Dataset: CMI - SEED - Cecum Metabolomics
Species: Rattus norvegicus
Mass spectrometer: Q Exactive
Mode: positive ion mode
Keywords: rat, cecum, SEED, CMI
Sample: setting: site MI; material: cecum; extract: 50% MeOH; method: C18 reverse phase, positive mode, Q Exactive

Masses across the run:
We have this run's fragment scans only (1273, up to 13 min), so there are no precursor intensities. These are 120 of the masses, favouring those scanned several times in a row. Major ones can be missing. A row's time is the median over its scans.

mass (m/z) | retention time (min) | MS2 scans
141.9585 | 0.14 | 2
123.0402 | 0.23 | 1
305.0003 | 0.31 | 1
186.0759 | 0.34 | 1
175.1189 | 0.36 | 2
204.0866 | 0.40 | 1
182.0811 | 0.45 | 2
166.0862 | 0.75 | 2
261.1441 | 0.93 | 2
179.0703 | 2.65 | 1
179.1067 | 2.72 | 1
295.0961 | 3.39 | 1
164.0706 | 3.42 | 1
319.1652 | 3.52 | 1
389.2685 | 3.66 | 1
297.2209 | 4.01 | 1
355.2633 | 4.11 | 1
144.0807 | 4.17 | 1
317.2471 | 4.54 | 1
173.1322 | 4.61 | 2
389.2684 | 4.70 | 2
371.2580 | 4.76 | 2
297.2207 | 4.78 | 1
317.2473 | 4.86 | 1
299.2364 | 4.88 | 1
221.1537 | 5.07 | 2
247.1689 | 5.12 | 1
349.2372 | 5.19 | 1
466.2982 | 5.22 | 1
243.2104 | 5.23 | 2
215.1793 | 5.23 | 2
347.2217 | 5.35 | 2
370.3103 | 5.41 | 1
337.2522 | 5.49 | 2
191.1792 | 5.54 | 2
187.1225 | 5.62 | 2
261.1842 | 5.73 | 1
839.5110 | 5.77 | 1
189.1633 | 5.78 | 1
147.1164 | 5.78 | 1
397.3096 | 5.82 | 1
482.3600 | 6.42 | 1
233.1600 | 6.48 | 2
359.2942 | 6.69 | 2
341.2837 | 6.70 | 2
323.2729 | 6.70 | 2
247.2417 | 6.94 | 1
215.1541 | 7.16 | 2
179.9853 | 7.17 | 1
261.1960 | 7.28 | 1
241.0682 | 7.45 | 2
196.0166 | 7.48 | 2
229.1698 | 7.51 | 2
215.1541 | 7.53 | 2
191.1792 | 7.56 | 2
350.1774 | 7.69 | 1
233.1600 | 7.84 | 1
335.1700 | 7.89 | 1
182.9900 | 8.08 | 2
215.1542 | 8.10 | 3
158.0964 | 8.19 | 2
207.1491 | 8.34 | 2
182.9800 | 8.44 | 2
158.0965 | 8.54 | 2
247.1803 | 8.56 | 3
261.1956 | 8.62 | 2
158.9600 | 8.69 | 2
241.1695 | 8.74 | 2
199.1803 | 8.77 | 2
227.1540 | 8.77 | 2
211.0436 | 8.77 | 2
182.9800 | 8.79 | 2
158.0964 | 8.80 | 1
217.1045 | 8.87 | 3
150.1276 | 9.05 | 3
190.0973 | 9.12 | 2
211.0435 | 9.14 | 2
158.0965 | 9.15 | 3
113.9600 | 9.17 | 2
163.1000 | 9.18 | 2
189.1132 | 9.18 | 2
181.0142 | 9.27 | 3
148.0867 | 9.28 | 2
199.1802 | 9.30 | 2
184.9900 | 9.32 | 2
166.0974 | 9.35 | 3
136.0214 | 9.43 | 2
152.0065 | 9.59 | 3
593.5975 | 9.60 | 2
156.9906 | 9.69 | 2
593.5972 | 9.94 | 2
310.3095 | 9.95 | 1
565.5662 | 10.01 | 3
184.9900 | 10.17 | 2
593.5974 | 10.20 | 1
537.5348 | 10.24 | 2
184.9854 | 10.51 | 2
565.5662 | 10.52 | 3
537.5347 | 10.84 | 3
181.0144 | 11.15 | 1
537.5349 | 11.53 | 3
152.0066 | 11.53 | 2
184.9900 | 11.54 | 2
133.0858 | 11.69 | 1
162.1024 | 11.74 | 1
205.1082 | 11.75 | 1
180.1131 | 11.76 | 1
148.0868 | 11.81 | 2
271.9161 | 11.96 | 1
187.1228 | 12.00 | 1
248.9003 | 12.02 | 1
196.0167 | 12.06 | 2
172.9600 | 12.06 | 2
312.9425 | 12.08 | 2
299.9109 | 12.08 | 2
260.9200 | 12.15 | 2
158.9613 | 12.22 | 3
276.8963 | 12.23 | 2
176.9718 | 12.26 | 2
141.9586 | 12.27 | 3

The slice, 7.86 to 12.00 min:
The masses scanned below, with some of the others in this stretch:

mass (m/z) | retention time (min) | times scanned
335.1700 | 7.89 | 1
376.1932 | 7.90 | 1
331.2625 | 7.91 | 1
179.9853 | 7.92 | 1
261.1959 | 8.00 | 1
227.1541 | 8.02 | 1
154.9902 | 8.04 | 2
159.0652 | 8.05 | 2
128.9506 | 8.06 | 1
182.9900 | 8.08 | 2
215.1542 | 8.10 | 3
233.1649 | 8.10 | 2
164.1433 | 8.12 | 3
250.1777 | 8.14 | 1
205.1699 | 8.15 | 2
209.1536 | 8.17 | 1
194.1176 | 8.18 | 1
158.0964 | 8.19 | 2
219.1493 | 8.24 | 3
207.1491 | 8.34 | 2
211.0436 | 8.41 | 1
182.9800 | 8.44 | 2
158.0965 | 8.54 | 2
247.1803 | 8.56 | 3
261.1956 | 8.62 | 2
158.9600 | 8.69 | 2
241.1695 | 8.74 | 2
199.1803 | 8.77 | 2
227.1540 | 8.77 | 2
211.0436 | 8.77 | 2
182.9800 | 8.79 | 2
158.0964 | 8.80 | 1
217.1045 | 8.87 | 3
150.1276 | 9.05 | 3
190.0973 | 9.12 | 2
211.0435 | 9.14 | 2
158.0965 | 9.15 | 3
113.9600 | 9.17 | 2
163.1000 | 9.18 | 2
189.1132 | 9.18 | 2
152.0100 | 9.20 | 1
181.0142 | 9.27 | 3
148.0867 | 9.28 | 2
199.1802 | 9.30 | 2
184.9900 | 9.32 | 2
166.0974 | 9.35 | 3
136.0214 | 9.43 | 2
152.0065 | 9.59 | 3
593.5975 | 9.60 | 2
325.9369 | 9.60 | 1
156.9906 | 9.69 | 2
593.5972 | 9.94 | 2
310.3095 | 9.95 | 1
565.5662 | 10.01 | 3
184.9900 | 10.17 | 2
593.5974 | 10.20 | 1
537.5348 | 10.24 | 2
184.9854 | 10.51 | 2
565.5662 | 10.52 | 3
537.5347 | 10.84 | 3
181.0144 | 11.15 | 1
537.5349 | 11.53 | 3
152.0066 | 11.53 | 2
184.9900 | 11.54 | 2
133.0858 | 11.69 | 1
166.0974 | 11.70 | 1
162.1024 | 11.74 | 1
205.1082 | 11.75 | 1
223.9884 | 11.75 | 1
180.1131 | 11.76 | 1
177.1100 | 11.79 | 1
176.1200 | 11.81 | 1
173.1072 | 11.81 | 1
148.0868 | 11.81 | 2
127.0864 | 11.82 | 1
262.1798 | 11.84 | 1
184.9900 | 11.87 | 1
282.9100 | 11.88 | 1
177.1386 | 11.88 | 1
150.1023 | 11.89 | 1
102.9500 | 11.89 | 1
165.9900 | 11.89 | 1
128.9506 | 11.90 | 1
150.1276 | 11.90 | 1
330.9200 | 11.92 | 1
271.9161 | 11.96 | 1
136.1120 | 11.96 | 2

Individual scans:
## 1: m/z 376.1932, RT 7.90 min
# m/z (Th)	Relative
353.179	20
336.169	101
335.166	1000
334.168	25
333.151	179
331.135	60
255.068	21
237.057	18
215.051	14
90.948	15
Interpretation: Tentative formulas, best first: C21H30NO3S+, score 0.22.

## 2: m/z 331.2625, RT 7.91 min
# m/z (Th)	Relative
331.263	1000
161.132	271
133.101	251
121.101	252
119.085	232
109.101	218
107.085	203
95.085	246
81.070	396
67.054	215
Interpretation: A weak lead: FA 22:4;O, C22H36O3, [M+H-H2O]+. Confidence 0.82.
Fragment ions:
- 67.054 = C5H7+
- 81.070 = C6H9+
- 95.085 = C7H11+
- 107.085 = C8H11+
- 109.101 = C8H13+
- 119.085 = C9H11+
- 121.101 = C9H13+
- 133.101 = C10H13+
- 161.132 = C12H17+
- 331.263 = C22H35O2+ precursor

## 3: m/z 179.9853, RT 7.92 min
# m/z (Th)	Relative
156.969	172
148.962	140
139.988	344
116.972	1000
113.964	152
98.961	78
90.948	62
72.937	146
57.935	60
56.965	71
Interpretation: Reads as iron adduct ion (FeC5H6N3O+). Confidence 0.97.

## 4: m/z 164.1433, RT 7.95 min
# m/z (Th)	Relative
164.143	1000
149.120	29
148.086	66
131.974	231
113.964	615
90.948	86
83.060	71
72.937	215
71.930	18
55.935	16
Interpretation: Likely inorganic or metal-containing ion. Confidence 0.80.

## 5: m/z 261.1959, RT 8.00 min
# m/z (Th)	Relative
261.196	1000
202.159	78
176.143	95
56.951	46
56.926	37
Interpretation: Likely formula C16H24N2O ([M+H]+, ion C16H25N2O+). Confidence 0.88.
Fragment ions:
- 176.143 = C12H18N+ loss of C4H7NO
- 202.159 = C14H20N+ loss of C2H5NO
- 261.196 = C16H25N2O+ precursor

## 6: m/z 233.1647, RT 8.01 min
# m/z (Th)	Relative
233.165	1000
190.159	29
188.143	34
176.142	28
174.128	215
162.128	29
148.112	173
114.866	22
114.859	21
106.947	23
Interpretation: Likely formula C14H20N2O ([M+H]+, ion C14H21N2O+). Confidence 0.79.
Fragment ions:
- 148.112 = C10H14N+ loss of C4H7NO
- 162.128 = C11H16N+ loss of C3H5NO
- 174.128 = C12H16N+ loss of C2H5NO
- 188.143 = C13H18N+ loss of CH3NO
- 190.159 = C13H20N+ loss of HNCO
- 233.165 = C14H21N2O+ precursor

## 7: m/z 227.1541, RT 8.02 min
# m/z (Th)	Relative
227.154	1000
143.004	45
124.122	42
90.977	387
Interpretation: Tentative composition C15H19N2+.

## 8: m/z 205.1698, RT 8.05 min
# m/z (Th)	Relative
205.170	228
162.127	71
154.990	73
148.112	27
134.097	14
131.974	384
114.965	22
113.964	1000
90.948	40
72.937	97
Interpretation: Tentative composition C13H21N2+. This spectrum alone may not be enough to confirm it. Some main peaks are unassigned, so the spectrum may be mixed.

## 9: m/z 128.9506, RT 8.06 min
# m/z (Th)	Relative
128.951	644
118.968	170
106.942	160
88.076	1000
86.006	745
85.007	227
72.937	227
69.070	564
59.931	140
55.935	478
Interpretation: Reads as iron adduct ion (FeC2H3NO2+). A better scan would help confirm this. Confidence 0.95.

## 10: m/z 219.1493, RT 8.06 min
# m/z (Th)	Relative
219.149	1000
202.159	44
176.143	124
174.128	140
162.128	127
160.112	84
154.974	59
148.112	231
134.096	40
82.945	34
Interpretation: Likely formula C13H18N2O ([M+H]+, ion C13H19N2O+). Confidence 0.85.
Fragment ions:
- 134.096 = C9H12N+ loss of C4H7NO
- 148.112 = C10H14N+ loss of C3H5NO
- 160.112 = C11H14N+ loss of C2H5NO
- 162.128 = C11H16N+ loss of C2H3NO
- 174.128 = C12H16N+ loss of CH3NO
- 176.143 = C12H18N+ loss of HNCO
- 219.149 = C13H19N2O+ precursor

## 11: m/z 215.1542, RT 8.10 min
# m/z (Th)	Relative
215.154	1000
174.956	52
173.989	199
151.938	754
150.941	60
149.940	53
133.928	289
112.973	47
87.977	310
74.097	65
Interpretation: Likely inorganic or metal-containing ion. Confidence 0.80.

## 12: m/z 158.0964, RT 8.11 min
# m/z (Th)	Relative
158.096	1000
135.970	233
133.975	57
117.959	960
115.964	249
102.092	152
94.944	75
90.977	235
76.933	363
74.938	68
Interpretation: Likely inorganic or metal-containing ion. Confidence 0.80.

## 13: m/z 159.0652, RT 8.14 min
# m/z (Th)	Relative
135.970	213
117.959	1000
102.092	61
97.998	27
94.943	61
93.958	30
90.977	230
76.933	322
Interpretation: Likely inorganic or metal-containing ion. Confidence 0.80.

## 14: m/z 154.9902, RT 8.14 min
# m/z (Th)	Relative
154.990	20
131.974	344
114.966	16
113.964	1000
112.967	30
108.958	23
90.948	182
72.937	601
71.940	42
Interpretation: Likely inorganic or metal-containing ion. Confidence 0.80.

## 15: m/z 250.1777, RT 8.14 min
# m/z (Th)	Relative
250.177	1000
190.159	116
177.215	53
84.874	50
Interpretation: Tentative composition C13H25NNaO2+. This ion alone may not settle the call. Confidence 0.51.
Fragment ions:
- 190.159 = C13H20N+
- 250.177 = C13H25NNaO2+ precursor

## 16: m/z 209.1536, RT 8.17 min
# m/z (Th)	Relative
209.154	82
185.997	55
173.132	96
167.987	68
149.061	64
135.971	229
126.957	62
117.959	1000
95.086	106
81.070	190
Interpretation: Tentative composition C13H21O2+. Some main peaks are unassigned, so the spectrum may be mixed.

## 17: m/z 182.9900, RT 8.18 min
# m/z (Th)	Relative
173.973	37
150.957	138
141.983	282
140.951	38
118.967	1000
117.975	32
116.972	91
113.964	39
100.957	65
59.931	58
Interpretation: Likely inorganic or metal-containing ion. Confidence 0.80.

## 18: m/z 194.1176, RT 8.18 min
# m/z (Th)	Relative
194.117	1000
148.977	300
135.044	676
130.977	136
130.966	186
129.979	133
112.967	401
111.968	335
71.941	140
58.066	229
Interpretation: Likely formula C11H16NO2 ([M]+, ion C11H16NO2+).

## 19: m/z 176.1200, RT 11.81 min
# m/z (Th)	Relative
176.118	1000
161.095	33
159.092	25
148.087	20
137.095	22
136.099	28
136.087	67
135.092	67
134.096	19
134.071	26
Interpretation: Composition C10H14N3+; not identified further. Confidence 0.92.
Fragment ions:
- 134.071 = C7H8N3+ loss of C3H6
- 134.096 = C9H12N+ loss of CH2N2
- 135.092 = C8H11N2+ loss of C2H3N
- 136.087 = C7H10N3+ loss of C3H4
- 136.099 = C8H12N2+•
- 137.095 = C7H11N3+•
- 148.087 = C8H10N3+ loss of C2H4
- 159.092 = C10H11N2+ loss of NH3
- 161.095 = C9H11N3+•
- 176.118 = C10H14N3+ precursor

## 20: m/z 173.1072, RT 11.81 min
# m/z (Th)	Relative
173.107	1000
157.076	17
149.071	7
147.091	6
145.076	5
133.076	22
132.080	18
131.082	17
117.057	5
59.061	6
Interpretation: Tentative composition C11H13N2+. Confidence 0.86.
Fragment ions:
- 59.061 = C2H7N2+
- 117.057 = C8H7N+•
- 132.080 = C9H10N+ loss of C2H3N
- 133.076 = C8H9N2+ loss of C3H4
- 145.076 = C9H9N2+ loss of C2H4
- 147.091 = C9H11N2+ loss of C2H2
- 157.076 = C10H9N2+ loss of CH4
- 173.107 = C11H13N2+ precursor

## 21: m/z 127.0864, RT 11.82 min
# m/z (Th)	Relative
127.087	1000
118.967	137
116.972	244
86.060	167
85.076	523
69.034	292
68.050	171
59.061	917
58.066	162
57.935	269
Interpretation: Likely formula C6H10N2O ([M+H]+, ion C6H11N2O+). Confidence 0.91.
Fragment ions:
- 58.066 = C3H8N+ loss of C3H3NO
- 59.061 = C2H7N2+ loss of C4H4O
- 68.050 = C4H6N+ loss of C2H5NO
- 69.034 = C4H5O+ loss of C2H6N2
- 85.076 = C4H9N2+ loss of C2H2O
- 86.060 = C4H8NO+ loss of C2H3N
- 127.087 = C6H11N2O+ precursor
Possible structures for C6H10N2O [M+H]+ (probability):
- 2,4-dimethyl-4,5-dihydro-1H-pyrimidin-6-one, CC1=NC(C)CC(=O)N1, p=0.45
- 2-methyl-1,4,5,6-tetrahydro-1,3-diazepin-7-one, CC1=NCCCC(=O)N1, p=0.06
- something else, p=0.49

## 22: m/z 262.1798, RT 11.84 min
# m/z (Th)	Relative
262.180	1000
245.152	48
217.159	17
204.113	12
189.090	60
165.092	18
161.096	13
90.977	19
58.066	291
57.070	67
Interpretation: Composition C16H24NO2+; not identified further. Confidence 1.00.
Fragment ions:
- 57.070 = C4H9+
- 58.066 = C3H8N+
- 161.096 = C11H13O+
- 165.092 = C10H13O2+ loss of C6H11N
- 189.090 = C12H13O2+ loss of C4H11N
- 217.159 = C15H21O+ loss of CH3NO
- 262.180 = C16H24NO2+ precursor

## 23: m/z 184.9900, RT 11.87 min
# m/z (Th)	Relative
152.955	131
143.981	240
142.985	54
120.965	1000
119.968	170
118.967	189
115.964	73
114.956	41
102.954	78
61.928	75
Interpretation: Likely inorganic or metal-containing ion. Confidence 0.80.

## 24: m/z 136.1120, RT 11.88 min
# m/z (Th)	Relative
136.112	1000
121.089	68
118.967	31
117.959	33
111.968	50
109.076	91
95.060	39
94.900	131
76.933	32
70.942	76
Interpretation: Tentative composition C9H14N+.

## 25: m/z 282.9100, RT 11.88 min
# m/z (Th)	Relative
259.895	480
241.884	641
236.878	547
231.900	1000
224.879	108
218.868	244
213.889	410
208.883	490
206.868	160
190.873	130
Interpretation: Likely inorganic or metal-containing ion. Confidence 0.80.

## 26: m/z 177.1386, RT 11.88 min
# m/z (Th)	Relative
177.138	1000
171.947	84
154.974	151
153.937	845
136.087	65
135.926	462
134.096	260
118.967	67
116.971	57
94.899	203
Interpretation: Composition C11H17N2+; not identified further. A better scan would help confirm this.

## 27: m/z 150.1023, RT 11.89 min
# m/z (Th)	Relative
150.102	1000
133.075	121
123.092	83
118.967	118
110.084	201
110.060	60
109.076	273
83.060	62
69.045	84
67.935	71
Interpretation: Composition C8H12N3+; not identified further. Confidence 0.99.
Fragment ions:
- 69.045 = C3H5N2+ loss of C5H7N
- 83.060 = C4H7N2+ loss of C4H5N
- 109.076 = C6H9N2+ loss of C2H3N
- 123.092 = C7H11N2+ loss of HCN
- 133.075 = C8H9N2+ loss of NH3
- 150.102 = C8H12N3+ precursor

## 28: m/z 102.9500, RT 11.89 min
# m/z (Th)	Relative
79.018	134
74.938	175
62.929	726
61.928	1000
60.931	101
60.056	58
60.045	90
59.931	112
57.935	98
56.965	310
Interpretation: Likely inorganic or metal-containing ion. Confidence 0.80.

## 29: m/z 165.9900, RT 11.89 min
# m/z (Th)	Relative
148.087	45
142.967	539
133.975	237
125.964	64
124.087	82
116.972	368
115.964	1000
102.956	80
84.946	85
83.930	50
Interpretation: Likely inorganic or metal-containing ion. Confidence 0.80.

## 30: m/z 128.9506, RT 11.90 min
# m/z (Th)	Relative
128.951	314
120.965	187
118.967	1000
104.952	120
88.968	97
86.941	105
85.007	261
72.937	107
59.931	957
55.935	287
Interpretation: Likely inorganic or metal-containing ion. Confidence 0.80.

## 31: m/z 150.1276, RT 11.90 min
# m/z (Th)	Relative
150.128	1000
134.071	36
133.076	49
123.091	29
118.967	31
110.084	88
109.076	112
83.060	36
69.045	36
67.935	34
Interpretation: Tentative composition C10H16N+.

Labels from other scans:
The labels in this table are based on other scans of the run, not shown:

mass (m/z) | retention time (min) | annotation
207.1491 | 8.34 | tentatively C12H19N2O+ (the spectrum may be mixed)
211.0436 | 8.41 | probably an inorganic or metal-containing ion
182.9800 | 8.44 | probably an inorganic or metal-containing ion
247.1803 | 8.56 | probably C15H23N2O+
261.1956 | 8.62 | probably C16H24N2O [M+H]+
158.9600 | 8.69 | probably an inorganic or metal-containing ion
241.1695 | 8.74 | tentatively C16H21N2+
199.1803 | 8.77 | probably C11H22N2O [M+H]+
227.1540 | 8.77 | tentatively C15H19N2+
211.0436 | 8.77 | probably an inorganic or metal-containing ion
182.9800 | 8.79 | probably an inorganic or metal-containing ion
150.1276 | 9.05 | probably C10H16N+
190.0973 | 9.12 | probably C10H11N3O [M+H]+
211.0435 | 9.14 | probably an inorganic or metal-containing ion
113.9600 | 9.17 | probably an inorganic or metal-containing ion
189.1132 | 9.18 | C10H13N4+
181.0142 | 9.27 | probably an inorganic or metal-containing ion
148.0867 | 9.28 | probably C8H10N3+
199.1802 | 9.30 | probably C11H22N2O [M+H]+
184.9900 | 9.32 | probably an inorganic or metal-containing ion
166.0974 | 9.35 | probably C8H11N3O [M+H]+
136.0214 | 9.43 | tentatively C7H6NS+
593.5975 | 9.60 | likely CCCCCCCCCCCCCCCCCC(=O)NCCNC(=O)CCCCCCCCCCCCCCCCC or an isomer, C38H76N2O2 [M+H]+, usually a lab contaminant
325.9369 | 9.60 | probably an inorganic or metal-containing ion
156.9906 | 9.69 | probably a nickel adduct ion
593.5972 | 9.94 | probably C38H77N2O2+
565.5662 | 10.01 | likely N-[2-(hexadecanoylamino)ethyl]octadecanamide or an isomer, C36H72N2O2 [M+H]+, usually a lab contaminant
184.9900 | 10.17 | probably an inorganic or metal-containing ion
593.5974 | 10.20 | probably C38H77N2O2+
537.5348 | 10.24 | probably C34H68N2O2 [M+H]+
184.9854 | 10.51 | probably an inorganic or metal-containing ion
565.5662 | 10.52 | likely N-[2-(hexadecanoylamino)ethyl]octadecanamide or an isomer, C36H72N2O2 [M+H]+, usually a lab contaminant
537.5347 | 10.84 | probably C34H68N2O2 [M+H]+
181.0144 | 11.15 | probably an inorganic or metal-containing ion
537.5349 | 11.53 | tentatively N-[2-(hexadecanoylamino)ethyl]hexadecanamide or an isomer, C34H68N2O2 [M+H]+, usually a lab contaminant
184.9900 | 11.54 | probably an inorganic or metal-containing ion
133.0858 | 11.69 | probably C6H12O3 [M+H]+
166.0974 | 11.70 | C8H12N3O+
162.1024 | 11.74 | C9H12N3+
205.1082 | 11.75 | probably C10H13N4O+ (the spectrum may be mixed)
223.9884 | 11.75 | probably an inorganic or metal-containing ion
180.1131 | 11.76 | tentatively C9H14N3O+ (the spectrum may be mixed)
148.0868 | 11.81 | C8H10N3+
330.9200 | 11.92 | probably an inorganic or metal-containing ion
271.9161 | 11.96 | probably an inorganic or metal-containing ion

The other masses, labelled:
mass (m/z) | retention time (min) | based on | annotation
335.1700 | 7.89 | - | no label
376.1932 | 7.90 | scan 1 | no label
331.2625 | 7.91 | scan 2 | tentatively FA 22:4;O, C22H36O3 [M+H-H2O]+
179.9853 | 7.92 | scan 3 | probably an iron adduct ion
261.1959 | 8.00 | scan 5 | probably C16H24N2O [M+H]+
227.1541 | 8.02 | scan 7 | tentatively C15H19N2+
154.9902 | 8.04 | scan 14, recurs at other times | probably an inorganic or metal-containing ion (perhaps background, or a peak's tail)
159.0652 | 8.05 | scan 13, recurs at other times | probably an inorganic or metal-containing ion (perhaps background, or a peak's tail)
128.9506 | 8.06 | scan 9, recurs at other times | probably an iron adduct ion (perhaps background, or a peak's tail)
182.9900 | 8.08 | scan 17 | probably an inorganic or metal-containing ion
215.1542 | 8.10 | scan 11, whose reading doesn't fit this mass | no label
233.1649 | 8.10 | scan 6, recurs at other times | probably C14H20N2O [M+H]+ (perhaps background, or a peak's tail)
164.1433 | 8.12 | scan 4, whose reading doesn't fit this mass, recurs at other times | no label (perhaps background, or a peak's tail)
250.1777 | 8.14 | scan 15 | tentatively C13H25NNaO2+
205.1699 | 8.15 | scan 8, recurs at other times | tentatively C13H21N2+ (the spectrum may be mixed) (perhaps background, or a peak's tail)
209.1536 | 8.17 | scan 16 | tentatively C13H21O2+ (the spectrum may be mixed)
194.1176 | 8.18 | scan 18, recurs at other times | probably C11H16NO2 [M]+ (perhaps background, or a peak's tail)
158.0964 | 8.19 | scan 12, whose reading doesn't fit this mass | no label
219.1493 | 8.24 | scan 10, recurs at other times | probably C13H18N2O [M+H]+ (perhaps background, or a peak's tail)
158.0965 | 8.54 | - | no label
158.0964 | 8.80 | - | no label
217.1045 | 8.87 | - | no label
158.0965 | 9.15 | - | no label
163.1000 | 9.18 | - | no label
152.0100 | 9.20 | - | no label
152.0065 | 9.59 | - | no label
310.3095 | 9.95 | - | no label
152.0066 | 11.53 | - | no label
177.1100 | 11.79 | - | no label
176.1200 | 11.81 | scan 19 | C10H14N3+
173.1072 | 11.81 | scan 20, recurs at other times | tentatively C11H13N2+ (perhaps background, or a peak's tail)
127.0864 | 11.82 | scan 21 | probably C6H10N2O [M+H]+
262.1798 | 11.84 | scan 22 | C16H24NO2+
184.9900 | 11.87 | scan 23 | probably an inorganic or metal-containing ion
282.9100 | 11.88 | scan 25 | probably an inorganic or metal-containing ion
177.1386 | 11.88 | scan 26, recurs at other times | probably C11H17N2+ (perhaps background, or a peak's tail)
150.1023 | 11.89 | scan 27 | C8H12N3+
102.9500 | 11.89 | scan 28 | probably an inorganic or metal-containing ion
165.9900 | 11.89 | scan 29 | probably an inorganic or metal-containing ion
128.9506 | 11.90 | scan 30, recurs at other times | probably an inorganic or metal-containing ion (perhaps background, or a peak's tail)
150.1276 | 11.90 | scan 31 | tentatively C10H16N+
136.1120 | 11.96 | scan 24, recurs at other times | tentatively C9H14N+ (perhaps background, or a peak's tail)